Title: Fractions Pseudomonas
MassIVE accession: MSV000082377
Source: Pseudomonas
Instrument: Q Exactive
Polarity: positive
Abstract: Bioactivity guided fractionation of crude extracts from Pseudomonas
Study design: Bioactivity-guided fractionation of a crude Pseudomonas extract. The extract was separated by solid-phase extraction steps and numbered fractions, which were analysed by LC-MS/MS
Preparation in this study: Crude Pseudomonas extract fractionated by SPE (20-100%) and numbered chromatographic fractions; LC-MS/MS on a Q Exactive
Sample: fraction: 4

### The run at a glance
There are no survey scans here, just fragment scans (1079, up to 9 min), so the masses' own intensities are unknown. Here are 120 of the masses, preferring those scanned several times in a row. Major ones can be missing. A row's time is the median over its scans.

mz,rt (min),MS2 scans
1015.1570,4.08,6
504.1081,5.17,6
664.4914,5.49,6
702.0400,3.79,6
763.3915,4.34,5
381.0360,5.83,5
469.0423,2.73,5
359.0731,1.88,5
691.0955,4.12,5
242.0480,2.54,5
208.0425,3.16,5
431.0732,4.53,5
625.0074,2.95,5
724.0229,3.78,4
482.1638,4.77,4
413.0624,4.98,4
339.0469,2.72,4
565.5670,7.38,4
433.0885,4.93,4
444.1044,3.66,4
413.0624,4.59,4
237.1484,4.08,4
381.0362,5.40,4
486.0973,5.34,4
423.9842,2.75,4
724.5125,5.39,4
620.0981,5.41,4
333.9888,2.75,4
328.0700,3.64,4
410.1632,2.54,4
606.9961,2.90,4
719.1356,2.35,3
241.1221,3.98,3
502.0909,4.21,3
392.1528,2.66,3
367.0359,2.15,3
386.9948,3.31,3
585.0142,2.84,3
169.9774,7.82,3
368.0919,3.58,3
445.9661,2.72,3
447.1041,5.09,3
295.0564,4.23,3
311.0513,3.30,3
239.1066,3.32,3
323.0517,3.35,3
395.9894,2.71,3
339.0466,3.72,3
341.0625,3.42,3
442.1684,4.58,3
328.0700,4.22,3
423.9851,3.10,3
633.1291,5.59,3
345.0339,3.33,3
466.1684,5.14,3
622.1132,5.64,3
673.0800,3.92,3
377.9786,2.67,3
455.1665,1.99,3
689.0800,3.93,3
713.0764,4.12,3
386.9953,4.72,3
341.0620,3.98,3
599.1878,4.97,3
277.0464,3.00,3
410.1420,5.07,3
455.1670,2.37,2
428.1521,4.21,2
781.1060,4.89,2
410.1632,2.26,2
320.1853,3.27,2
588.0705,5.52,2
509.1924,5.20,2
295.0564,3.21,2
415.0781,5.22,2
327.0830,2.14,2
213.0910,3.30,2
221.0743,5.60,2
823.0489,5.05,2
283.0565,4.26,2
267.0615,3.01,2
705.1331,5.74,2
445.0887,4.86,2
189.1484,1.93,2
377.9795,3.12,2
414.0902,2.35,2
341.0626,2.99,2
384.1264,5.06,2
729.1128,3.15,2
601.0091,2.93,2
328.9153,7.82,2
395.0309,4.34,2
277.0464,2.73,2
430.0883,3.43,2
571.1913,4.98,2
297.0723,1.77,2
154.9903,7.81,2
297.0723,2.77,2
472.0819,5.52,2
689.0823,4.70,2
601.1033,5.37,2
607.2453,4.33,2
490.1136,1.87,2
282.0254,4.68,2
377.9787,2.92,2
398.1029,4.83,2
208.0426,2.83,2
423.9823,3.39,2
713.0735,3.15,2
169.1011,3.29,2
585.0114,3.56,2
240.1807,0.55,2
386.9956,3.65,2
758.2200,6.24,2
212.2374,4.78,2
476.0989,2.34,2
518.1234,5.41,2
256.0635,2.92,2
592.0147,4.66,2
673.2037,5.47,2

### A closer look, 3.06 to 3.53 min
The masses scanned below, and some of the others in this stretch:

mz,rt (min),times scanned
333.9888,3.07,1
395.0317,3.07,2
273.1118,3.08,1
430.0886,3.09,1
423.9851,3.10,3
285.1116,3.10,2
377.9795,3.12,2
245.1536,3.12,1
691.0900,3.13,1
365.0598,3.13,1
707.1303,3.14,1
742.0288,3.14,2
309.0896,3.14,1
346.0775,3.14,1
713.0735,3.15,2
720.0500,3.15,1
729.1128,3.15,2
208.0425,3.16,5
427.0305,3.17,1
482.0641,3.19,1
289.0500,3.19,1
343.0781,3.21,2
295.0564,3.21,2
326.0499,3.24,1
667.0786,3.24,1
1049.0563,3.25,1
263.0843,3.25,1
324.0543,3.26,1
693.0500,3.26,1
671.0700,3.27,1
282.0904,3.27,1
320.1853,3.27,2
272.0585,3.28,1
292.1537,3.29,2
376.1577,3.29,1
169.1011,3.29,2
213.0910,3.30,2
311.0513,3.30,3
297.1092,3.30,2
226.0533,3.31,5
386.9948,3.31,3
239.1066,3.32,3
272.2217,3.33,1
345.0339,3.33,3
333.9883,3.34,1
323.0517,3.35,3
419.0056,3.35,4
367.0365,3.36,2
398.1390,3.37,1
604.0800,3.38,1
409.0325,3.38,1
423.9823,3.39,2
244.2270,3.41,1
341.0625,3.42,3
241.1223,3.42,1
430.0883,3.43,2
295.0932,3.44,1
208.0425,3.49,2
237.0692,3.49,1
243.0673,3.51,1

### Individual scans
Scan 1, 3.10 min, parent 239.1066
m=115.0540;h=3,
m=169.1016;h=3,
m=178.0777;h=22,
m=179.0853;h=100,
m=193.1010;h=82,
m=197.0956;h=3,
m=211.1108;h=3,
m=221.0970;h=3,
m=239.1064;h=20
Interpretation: Ion formula C16H15O2+; adduct and structure open.
Peak assignments:
  239.1064 precursor
  193.1010 C15H13+ (CH2O2 lost)
  179.0853 C14H11+ (C2H4O2 lost)
  178.0777 C14H10+•

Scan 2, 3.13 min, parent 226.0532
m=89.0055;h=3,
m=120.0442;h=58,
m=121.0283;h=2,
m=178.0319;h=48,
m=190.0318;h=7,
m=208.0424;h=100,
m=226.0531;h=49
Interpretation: C10H12NO3S+; most likely C10H11NO3S as [M+H]+. No structure assigned.
Possible structures for C10H11NO3S [M+H]+ (probability):
  0.05 OCC1N=C(c2ccccc2O)SC1O (in silico)
  0.04 Oc1ccccc1C1=NC(C(O)O)CS1 (in silico)
  0.03 OCC1(O)CSC(c2ccccc2O)=N1 (in silico)
  0.88 not listed
Peak assignments:
  226.0531 precursor
  208.0424 C10H10NO2S+ (H2O lost)
  190.0318 C10H8NOS+ (2 H2O lost)
  178.0319 C9H8NOS+ (CH4O2 lost)
  120.0442 C7H6NO+ (C3H6O2S lost)

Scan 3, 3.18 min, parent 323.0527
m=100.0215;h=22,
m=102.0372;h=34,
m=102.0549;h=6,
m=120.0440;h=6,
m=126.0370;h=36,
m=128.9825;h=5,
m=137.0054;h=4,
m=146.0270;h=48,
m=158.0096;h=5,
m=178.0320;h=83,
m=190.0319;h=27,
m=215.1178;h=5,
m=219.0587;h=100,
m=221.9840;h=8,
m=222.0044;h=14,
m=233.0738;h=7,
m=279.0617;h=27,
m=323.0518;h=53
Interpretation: [M+H]+ of C14H14N2O3S2, probably CN1C(C(=O)O)CSC1c1csc(-c2ccccc2O)n1. Class: Carboxylic acids and derivatives.
Possible structures for C14H14N2O3S2 [M+H]+ (probability):
  0.72 CN1C(C(=O)O)CSC1c1csc(-c2ccccc2O)n1
  0.28 not listed
Peak assignments:
  323.0518 precursor
  279.0617 C13H15N2OS2+ (CO2 lost)
  233.0738 C12H13N2OS+ (C2H2O2S lost)
  222.0044 C10H8NOS2+ (C4H7NO2 lost)
  219.0587 C11H11N2OS+ (C3H4O2S lost)
  215.1178 C13H15N2O+ (CO2S2 lost)
  190.0319 C10H8NOS+ (C4H7NO2S lost)
  178.0320 C9H8NOS+ (piece *c1csc(-c2ccccc2O)n1)
  158.0096 C6H8NS2+ (C8H7NO3 lost)
  146.0270 C5H8NO2S+ (piece *C1SCC(C(=O)O)N1C)
  137.0054 C7H5OS+ (C7H10N2O2S lost)
  128.9825 C5H5S2+ (C9H10N2O3 lost)
  126.0370 C6H8NS+ (C8H7NO3S lost)
  120.0440 C7H6NO+
  102.0549 C4H8NO2+
  102.0372 C4H8NS+
  100.0215 C4H6NS+

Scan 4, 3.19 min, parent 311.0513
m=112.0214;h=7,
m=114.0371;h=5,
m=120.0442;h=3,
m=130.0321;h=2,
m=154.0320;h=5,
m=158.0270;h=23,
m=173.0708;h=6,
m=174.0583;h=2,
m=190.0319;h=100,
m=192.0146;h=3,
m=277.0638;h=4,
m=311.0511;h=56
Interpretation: [M+H]+ of C13H14N2O3S2, probably O=C(O)C1CSC(C2CSC(c3ccccc3O)=N2)N1. Class: Carboxylic acids and derivatives.
Possible structures for C13H14N2O3S2 [M+H]+ (probability):
  0.76 O=C(O)C1CSC(C2CSC(c3ccccc3O)=N2)N1
  0.24 not listed
Peak assignments:
  311.0511 precursor
  190.0319 C10H8NOS+ (C3H7NO2S lost)
  173.0708 C10H9N2O+ (C3H6O2S2 lost)
  158.0270 C6H8NO2S+ (C7H7NOS lost)
  154.0320 C7H8NOS+ (C6H7NO2S lost)
  114.0371 C5H8NS+ (C8H7NO3S lost)
  112.0214 C5H6NS+ (C8H9NO3S lost)

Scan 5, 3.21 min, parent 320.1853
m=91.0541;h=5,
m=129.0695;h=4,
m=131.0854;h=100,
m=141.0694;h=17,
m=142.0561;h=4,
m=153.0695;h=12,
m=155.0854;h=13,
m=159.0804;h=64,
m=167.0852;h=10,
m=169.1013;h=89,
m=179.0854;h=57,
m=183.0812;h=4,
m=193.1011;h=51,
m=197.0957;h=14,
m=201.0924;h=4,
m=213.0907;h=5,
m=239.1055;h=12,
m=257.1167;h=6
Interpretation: C18H26NO4+; most likely C18H22O4 as [M+NH4]+. No structure assigned.
Peak assignments:
  257.1167 C16H17O3+
  239.1055 C16H15O2+
  193.1011 C15H13+
  169.1013 C13H13+ (C5H13NO4 lost)
  167.0852 C13H11+
  159.0804 C11H11O+ (C7H15NO3 lost)
  155.0854 C12H11+ (C6H15NO4 lost)
  153.0695 C12H9+
  141.0694 C11H9+ (C7H17NO4 lost)
  131.0854 C10H11+ (C8H15NO4 lost)
  91.0541 C7H7+

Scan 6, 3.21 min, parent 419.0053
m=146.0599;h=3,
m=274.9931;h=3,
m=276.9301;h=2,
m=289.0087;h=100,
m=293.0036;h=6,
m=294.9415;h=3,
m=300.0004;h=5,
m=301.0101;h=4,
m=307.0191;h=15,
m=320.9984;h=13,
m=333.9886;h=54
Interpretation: Likely iron adduct ion: FeC17H15O9+.

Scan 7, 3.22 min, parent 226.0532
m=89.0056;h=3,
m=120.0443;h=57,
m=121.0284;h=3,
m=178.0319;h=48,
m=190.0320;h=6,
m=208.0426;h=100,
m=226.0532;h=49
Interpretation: C10H12NO3S+; most likely C10H11NO3S as [M+H]+. No structure assigned.
Possible structures for C10H11NO3S [M+H]+ (probability):
  0.05 OCC1N=C(c2ccccc2O)SC1O (in silico)
  0.04 Oc1ccccc1C1=NC(C(O)O)CS1 (in silico)
  0.03 OCC1(O)CSC(c2ccccc2O)=N1 (in silico)
  0.88 not listed
Peak assignments:
  226.0532 precursor
  208.0426 C10H10NO2S+ (H2O lost)
  190.0320 C10H8NOS+ (2 H2O lost)
  178.0319 C9H8NOS+ (CH4O2 lost)
  120.0443 C7H6NO+ (C3H6O2S lost)

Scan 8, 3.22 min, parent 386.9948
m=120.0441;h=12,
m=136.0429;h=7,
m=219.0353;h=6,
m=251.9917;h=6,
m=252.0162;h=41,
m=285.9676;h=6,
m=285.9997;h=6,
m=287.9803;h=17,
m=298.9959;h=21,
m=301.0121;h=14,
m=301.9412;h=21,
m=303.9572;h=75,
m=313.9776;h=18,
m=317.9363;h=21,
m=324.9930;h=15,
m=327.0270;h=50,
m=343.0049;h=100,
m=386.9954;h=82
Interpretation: Ion C13H11N2O8S2+; neutral C13H10N2O8S2, RDBE 10; structure open.
Peak assignments:
  386.9954 precursor
  343.0049 C12H11N2O6S2+ (CO2 lost)
  327.0270 C12H11N2O7S+ (COS lost)
  324.9930 C12H9N2O5S2+ (CH2O3 lost)
  313.9776 C11H8NO6S2+ (C2H3NO2 lost)
  303.9572 C9H6NO7S2+ (C4H5NO lost)
  301.0121 C10H9N2O7S+ (C3H2OS lost)
  298.9959 C10H7N2O7S+ (C3H4OS lost)
  287.9803 C9H6NO8S+ (C4H5NS lost)
  120.0441 C7H6NO+

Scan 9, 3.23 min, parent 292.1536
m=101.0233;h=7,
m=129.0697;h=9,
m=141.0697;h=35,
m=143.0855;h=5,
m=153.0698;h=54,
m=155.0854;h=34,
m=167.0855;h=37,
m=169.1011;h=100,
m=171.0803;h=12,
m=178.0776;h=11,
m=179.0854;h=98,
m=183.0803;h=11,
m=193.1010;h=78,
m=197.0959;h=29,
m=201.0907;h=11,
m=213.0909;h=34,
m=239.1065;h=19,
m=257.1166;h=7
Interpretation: C16H22NO4+; most likely C16H18O4 as [M+NH4]+. No structure assigned.
Peak assignments:
  257.1166 C16H17O3+ (H2O + NH3 lost)
  239.1065 C16H15O2+ (2 H2O + NH3 lost)
  213.0909 C14H13O2+
  201.0907 C13H13O2+ (C3H9NO2 lost)
  197.0959 C14H13O+
  193.1010 C15H13+
  183.0803 C13H11O+
  179.0854 C14H11+
  178.0776 C14H10+•
  171.0803 C12H11O+ (C4H11NO3 lost)
  169.1011 C13H13+ (C3H9NO4 lost)
  167.0855 C13H11+
  155.0854 C12H11+ (C4H11NO4 lost)
  153.0698 C12H9+
  143.0855 C11H11+ (C5H11NO4 lost)
  141.0697 C11H9+ (C5H13NO4 lost)
  129.0697 C10H9+ (C6H13NO4 lost)
  101.0233 C4H5O3+ (C12H17NO lost)

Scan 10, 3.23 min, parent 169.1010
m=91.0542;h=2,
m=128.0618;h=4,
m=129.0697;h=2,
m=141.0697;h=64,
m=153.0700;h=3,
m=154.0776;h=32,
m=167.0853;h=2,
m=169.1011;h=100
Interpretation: Ion formula C13H13+; adduct and structure open.
Peak assignments:
  169.1011 precursor
  154.0776 C12H10+•
  153.0700 C12H9+ (CH4 lost)
  141.0697 C11H9+ (C2H4 lost)

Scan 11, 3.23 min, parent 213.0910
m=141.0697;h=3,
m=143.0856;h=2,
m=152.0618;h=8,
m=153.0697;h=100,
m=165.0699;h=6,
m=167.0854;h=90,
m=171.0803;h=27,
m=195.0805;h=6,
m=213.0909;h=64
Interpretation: Ion formula C14H13O2+; adduct and structure open.
Peak assignments:
  213.0909 precursor
  195.0805 C14H11O+ (H2O lost)
  171.0803 C12H11O+ (C2H2O lost)
  167.0854 C13H11+ (CH2O2 lost)
  165.0699 C13H9+ (CH4O2 lost)
  153.0697 C12H9+ (C2H4O2 lost)

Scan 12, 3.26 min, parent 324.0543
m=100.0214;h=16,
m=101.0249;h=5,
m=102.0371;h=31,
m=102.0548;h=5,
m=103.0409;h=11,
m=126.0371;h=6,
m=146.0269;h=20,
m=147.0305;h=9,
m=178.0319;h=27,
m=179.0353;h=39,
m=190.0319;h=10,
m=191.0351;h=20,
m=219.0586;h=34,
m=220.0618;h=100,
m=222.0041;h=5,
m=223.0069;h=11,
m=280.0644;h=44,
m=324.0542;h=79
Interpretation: Precursor loses CO2 to 280.0644. Fragments with one fitting formula: 102.0548 C4H8NO2+. Formula: undetermined. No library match.

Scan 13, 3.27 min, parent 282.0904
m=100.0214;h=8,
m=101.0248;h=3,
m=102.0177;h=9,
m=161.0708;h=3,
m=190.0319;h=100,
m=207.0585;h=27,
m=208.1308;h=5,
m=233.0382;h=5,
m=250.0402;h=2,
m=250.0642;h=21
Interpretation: C12H16N3O3S+ fits the precursor's mass; [M+H]+ of C12H15N3O3S. Structure not assigned.
Peak assignments:
  250.0642 C11H12N3O2S+ (CH4O lost)
  233.0382 C11H9N2O2S+
  207.0585 C10H11N2OS+ (C2H5NO2 lost)
  190.0319 C10H8NOS+ (C2H8N2O2 lost)
  102.0177 C3H4NO3+ (C9H12N2S lost)
  100.0214 C4H6NS+ (C8H10N2O3 lost)

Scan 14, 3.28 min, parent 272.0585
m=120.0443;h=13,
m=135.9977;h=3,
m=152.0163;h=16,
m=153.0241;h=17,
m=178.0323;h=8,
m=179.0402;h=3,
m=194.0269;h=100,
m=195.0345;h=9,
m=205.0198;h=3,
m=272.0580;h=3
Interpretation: Ion C11H14NO5S+; neutral C11H13NO5S, RDBE 6; structure open.
Peak assignments:
  272.0580 precursor
  194.0269 C9H8NO2S+ (C2H6O3 lost)
  178.0323 C9H8NOS+ (C2H6O4 lost)
  153.0241 C7H7NOS+•
  152.0163 C7H6NOS+ (C4H8O4 lost)
  120.0443 C7H6NO+ (C4H8O4S lost)

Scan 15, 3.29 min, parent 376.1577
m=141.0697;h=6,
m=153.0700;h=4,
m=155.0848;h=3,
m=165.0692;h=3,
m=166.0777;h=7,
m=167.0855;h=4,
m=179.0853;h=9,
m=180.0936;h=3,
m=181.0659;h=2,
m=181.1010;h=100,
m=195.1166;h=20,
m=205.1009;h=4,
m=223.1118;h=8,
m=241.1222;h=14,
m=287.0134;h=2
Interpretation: Best ion formula, uncertain: C20H26NO4S+.
Peak assignments:
  241.1222 C16H17O2+ (C4H9NO2S lost)
  223.1118 C16H15O+ (C4H11NO3S lost)
  205.1009 C16H13+
  195.1166 C15H15+ (C5H11NO4S lost)
  181.1010 C14H13+ (C6H13NO4S lost)
  179.0853 C14H11+ (C6H15NO4S lost)
  167.0855 C13H11+
  153.0700 C12H9+
  141.0697 C11H9+

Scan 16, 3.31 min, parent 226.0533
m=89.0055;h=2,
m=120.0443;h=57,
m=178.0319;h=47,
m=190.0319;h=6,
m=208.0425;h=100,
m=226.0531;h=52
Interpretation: C10H12NO3S+; most likely C10H11NO3S as [M+H]+. No structure assigned.
Possible structures for C10H11NO3S [M+H]+ (probability):
  0.05 OCC1N=C(c2ccccc2O)SC1O (in silico)
  0.04 Oc1ccccc1C1=NC(C(O)O)CS1 (in silico)
  0.03 OCC1(O)CSC(c2ccccc2O)=N1 (in silico)
  0.88 not listed
Peak assignments:
  226.0531 precursor
  208.0425 C10H10NO2S+ (H2O lost)
  190.0319 C10H8NOS+ (2 H2O lost)
  178.0319 C9H8NOS+ (CH4O2 lost)
  120.0443 C7H6NO+ (C3H6O2S lost)

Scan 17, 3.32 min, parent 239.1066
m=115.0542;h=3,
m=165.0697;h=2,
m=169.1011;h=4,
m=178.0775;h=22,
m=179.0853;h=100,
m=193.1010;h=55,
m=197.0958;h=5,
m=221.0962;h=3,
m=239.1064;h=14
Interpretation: Comes out with scan 9, and the two masses fit one molecule, C16H18O4, as [M+NH4]+ there and [M+H-2H2O]+ here. The ion is then C16H15O2+.
Peak assignments:
  239.1064 precursor
  197.0958 C14H13O+ (C2H2O lost)
  193.1010 C15H13+ (CH2O2 lost)
  179.0853 C14H11+ (C2H4O2 lost)
  178.0775 C14H10+•

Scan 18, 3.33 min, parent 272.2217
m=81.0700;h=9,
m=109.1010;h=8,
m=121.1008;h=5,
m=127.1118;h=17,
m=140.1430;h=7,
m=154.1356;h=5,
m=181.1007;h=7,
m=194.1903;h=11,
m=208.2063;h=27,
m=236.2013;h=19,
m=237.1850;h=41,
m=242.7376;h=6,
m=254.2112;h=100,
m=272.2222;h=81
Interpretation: C15H30NO3+; most likely C15H29NO3 as [M+H]+. No structure assigned.
Peak assignments:
  272.2222 precursor
  254.2112 C15H28NO2+ (H2O lost)
  237.1850 C15H25O2+ (H2O + NH3 lost)
  236.2013 C15H26NO+ (2 H2O lost)
  208.2063 C14H26N+ (CH2O2 + H2O lost)
  194.1903 C13H24N+ (C2H6O3 lost)
  140.1430 C9H18N+ (C6H12O3 lost)
  127.1118 C8H15O+ (C7H15NO2 lost)
  121.1008 C9H13+
  109.1010 C8H13+ (C7H17NO3 lost)
  81.0700 C6H9+ (C9H21NO3 lost)

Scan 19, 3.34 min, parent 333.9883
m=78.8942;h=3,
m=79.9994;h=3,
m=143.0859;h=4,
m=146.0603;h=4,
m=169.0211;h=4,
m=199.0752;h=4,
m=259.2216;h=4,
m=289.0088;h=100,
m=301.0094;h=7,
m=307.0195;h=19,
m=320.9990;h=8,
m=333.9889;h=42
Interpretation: Ranked ion formulas (unconfirmed): C15H13BrNOS+, score 0.10. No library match.

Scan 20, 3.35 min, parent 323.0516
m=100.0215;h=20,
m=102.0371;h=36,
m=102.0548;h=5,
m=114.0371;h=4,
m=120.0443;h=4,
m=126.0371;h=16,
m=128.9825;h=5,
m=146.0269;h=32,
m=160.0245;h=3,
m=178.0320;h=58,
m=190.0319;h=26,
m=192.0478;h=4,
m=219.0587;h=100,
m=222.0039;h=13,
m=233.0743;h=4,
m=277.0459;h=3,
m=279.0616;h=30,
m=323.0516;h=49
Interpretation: Ion formula C14H15N2O3S2+; adduct and structure open. Class: Carboxylic acids and derivatives.
Peak assignments:
  323.0516 precursor
  279.0616 C13H15N2OS2+ (CO2 lost)
  233.0743 C12H13N2OS+ (C2H2O2S lost)
  222.0039 C10H8NOS2+ (C4H7NO2 lost)
  219.0587 C11H11N2OS+ (C3H4O2S lost)
  190.0319 C10H8NOS+ (C4H7NO2S lost)
  178.0320 C9H8NOS+ (C5H7NO2S lost)
  146.0269 C5H8NO2S+ (C9H7NOS lost)
  128.9825 C5H5S2+ (C9H10N2O3 lost)
  126.0371 C6H8NS+ (C8H7NO3S lost)
  120.0443 C7H6NO+
  102.0548 C4H8NO2+
  102.0371 C4H8NS+
  100.0215 C4H6NS+

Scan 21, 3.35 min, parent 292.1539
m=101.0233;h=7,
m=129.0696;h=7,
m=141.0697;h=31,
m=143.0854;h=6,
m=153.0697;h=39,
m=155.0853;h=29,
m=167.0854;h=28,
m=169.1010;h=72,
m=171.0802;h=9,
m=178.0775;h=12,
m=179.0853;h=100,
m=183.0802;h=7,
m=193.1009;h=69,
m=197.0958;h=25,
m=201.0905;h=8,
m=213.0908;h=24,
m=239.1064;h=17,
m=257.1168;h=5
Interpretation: C16H22NO4+; most likely C16H18O4 as [M+NH4]+. No structure assigned.
Peak assignments:
  257.1168 C16H17O3+ (H2O + NH3 lost)
  239.1064 C16H15O2+ (2 H2O + NH3 lost)
  213.0908 C14H13O2+
  201.0905 C13H13O2+ (C3H9NO2 lost)
  197.0958 C14H13O+
  193.1009 C15H13+
  183.0802 C13H11O+
  179.0853 C14H11+
  178.0775 C14H10+•
  171.0802 C12H11O+ (C4H11NO3 lost)
  169.1010 C13H13+ (C3H9NO4 lost)
  167.0854 C13H11+
  155.0853 C12H11+ (C4H11NO4 lost)
  153.0697 C12H9+
  143.0854 C11H11+ (C5H11NO4 lost)
  141.0697 C11H9+ (C5H13NO4 lost)
  129.0696 C10H9+ (C6H13NO4 lost)
  101.0233 C4H5O3+ (C12H17NO lost)

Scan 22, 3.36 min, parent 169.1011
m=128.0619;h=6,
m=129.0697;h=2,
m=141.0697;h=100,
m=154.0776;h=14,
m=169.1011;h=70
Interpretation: Ion formula C13H13+; adduct and structure open.
Peak assignments:
  169.1011 precursor
  154.0776 C12H10+•
  141.0697 C11H9+ (C2H4 lost)

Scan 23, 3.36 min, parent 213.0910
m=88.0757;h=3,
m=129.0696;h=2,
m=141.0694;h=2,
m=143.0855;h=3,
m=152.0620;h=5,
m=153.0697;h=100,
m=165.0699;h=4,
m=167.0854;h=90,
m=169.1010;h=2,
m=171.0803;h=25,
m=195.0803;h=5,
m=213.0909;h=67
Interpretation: Ion formula C14H13O2+; adduct and structure open.
Peak assignments:
  213.0909 precursor
  195.0803 C14H11O+ (H2O lost)
  171.0803 C12H11O+ (C2H2O lost)
  167.0854 C13H11+ (CH2O2 lost)
  153.0697 C12H9+ (C2H4O2 lost)

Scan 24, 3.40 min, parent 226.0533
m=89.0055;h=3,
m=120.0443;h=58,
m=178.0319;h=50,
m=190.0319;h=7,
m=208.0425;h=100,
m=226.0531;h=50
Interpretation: C10H12NO3S+; most likely C10H11NO3S as [M+H]+. No structure assigned.
Possible structures for C10H11NO3S [M+H]+ (probability):
  0.05 OCC1N=C(c2ccccc2O)SC1O (in silico)
  0.04 Oc1ccccc1C1=NC(C(O)O)CS1 (in silico)
  0.03 OCC1(O)CSC(c2ccccc2O)=N1 (in silico)
  0.88 not listed
Peak assignments:
  226.0531 precursor
  208.0425 C10H10NO2S+ (H2O lost)
  190.0319 C10H8NOS+ (2 H2O lost)
  178.0319 C9H8NOS+ (CH4O2 lost)
  120.0443 C7H6NO+ (C3H6O2S lost)

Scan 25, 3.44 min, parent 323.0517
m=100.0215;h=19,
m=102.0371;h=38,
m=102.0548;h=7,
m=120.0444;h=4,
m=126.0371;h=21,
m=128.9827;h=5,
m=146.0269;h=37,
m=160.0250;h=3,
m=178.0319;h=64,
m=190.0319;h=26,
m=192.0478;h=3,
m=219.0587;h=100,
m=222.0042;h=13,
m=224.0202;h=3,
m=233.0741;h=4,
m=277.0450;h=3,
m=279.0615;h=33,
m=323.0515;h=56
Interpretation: Ion formula C14H15N2O3S2+; adduct and structure open. Class: Carboxylic acids and derivatives.
Peak assignments:
  323.0515 precursor
  279.0615 C13H15N2OS2+ (CO2 lost)
  233.0741 C12H13N2OS+ (C2H2O2S lost)
  222.0042 C10H8NOS2+ (C4H7NO2 lost)
  219.0587 C11H11N2OS+ (C3H4O2S lost)
  190.0319 C10H8NOS+ (C4H7NO2S lost)
  178.0319 C9H8NOS+ (C5H7NO2S lost)
  146.0269 C5H8NO2S+ (C9H7NOS lost)
  128.9827 C5H5S2+ (C9H10N2O3 lost)
  126.0371 C6H8NS+ (C8H7NO3S lost)
  120.0444 C7H6NO+
  102.0548 C4H8NO2+
  102.0371 C4H8NS+
  100.0215 C4H6NS+

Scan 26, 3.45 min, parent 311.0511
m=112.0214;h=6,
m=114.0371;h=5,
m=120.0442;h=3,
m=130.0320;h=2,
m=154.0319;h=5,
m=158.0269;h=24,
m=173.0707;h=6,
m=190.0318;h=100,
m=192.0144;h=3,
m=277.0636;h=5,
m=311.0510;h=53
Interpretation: [M+H]+ of C13H14N2O3S2, probably O=C(O)C1CSC(C2CSC(c3ccccc3O)=N2)N1. Class: Carboxylic acids and derivatives.
Possible structures for C13H14N2O3S2 [M+H]+ (probability):
  0.76 O=C(O)C1CSC(C2CSC(c3ccccc3O)=N2)N1
  0.24 not listed
Peak assignments:
  311.0510 precursor
  277.0636 C13H13N2O3S+ (H2S lost)
  190.0318 C10H8NOS+ (C3H7NO2S lost)
  173.0707 C10H9N2O+ (C3H6O2S2 lost)
  158.0269 C6H8NO2S+ (C7H7NOS lost)
  154.0319 C7H8NOS+ (C6H7NO2S lost)
  114.0371 C5H8NS+ (C8H7NO3S lost)
  112.0214 C5H6NS+ (C8H9NO3S lost)

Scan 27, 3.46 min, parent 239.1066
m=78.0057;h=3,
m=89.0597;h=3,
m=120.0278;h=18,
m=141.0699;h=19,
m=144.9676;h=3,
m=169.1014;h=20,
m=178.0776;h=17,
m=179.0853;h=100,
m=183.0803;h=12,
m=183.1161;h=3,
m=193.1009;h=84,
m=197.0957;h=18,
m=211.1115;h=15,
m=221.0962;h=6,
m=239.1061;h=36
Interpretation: This mass peaks at the same time as that of scan 9, and together they fit one molecule, C16H18O4, as [M+NH4]+ there and [M+H-2H2O]+ here. The ion is then C16H15O2+.
Peak assignments:
  239.1061 precursor
  221.0962 C16H13O+ (H2O lost)
  211.1115 C15H15O+ (CO lost)
  197.0957 C14H13O+ (C2H2O lost)
  193.1009 C15H13+ (CH2O2 lost)
  183.0803 C13H11O+ (C3H4O lost)
  179.0853 C14H11+ (C2H4O2 lost)
  178.0776 C14H10+•
  169.1014 C13H13+ (C3H2O2 lost)
  141.0699 C11H9+ (C5H6O2 lost)

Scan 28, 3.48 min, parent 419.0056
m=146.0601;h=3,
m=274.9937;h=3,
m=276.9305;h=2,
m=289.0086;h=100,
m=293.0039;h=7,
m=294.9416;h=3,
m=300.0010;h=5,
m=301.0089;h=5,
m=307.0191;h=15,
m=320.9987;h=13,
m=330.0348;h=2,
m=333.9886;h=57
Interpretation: Likely iron adduct ion: FeC17H15O9+.

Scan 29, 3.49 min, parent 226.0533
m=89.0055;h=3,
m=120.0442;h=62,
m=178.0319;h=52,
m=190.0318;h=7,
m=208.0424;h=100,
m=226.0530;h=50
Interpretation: C10H12NO3S+; most likely C10H11NO3S as [M+H]+. No structure assigned.
Possible structures for C10H11NO3S [M+H]+ (probability):
  0.05 OCC1N=C(c2ccccc2O)SC1O (in silico)
  0.04 Oc1ccccc1C1=NC(C(O)O)CS1 (in silico)
  0.03 OCC1(O)CSC(c2ccccc2O)=N1 (in silico)
  0.88 not listed
Peak assignments:
  226.0530 precursor
  208.0424 C10H10NO2S+ (H2O lost)
  190.0318 C10H8NOS+ (2 H2O lost)
  178.0319 C9H8NOS+ (CH4O2 lost)
  120.0442 C7H6NO+ (C3H6O2S lost)

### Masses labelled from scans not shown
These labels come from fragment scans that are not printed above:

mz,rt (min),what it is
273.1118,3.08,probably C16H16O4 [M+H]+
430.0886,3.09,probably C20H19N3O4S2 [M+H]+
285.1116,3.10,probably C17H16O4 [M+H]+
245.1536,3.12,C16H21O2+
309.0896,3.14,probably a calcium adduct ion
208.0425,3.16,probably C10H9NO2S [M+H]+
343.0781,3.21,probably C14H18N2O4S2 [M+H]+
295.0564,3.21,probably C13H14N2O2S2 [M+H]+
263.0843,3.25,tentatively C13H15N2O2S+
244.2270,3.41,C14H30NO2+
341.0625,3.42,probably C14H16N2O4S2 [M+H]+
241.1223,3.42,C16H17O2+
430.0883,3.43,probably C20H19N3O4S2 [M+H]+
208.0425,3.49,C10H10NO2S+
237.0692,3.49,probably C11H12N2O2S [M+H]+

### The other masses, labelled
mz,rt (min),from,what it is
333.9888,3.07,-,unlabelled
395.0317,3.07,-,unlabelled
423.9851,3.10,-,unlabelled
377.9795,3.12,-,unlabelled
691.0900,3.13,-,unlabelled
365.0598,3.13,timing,probably [M+Na]+ of the molecule that gives 343.0781 (C14H18N2O4S2)
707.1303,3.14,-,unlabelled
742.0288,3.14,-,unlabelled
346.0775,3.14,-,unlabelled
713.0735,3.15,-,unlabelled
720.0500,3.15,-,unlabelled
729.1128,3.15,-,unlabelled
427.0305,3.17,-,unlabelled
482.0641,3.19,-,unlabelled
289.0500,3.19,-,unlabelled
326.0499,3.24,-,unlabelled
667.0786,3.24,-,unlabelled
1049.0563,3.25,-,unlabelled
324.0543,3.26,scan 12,unlabelled
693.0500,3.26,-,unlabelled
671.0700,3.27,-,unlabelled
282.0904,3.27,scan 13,probably C12H15N3O3S [M+H]+
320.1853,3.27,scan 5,probably C18H22O4 [M+NH4]+
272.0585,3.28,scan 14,C11H14NO5S+
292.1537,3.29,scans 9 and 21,probably C16H18O4 [M+NH4]+
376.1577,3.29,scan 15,tentatively C20H26NO4S+
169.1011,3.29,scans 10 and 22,C13H13+
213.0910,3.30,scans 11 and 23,C14H13O2+
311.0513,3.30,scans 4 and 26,"likely O=C(O)C1CSC(C2CSC(c3ccccc3O)=N2)N1, C13H14N2O3S2 [M+H]+"
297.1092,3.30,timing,probably [M+Na]+ of the molecule that gives 292.1537 (C16H18O4)
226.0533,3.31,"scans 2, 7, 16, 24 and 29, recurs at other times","probably C10H11NO3S [M+H]+ (perhaps background, or a peak's tail)"
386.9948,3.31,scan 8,C13H11N2O8S2+
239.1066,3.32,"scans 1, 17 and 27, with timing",probably [M+H-2H2O]+ of the molecule that gives 292.1537 (C16H18O4)
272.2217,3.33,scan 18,probably C15H29NO3 [M+H]+
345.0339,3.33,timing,probably [M+Na]+ of the molecule that gives 323.0517 (likely CN1C(C(=O)O)CSC1c1csc(-c2ccccc2O)n1)
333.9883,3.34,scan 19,unlabelled
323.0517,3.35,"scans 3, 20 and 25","likely CN1C(C(=O)O)CSC1c1csc(-c2ccccc2O)n1, C14H14N2O3S2 [M+H]+"
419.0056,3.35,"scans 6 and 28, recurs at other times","probably an iron adduct ion (perhaps background, or a peak's tail)"
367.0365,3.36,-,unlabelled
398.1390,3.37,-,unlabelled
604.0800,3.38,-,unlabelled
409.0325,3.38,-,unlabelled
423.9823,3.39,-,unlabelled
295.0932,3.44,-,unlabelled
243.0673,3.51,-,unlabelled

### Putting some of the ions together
- At 3.21 min, 2 masses probably come from one molecule, C14H18N2O4S2: 343.0781 [M+H]+ and 365.0598 [M+Na]+.
- At 3.29 min, 3 masses probably come from one molecule, C16H18O4: 292.1537 [M+NH4]+, 297.1092 [M+Na]+ and 239.1066 [M+H-2H2O]+.
- At 3.35 min, 2 masses probably come from one molecule, likely CN1C(C(=O)O)CSC1c1csc(-c2ccccc2O)n1 (C14H14N2O3S2): 323.0517 [M+H]+ and 345.0339 [M+Na]+.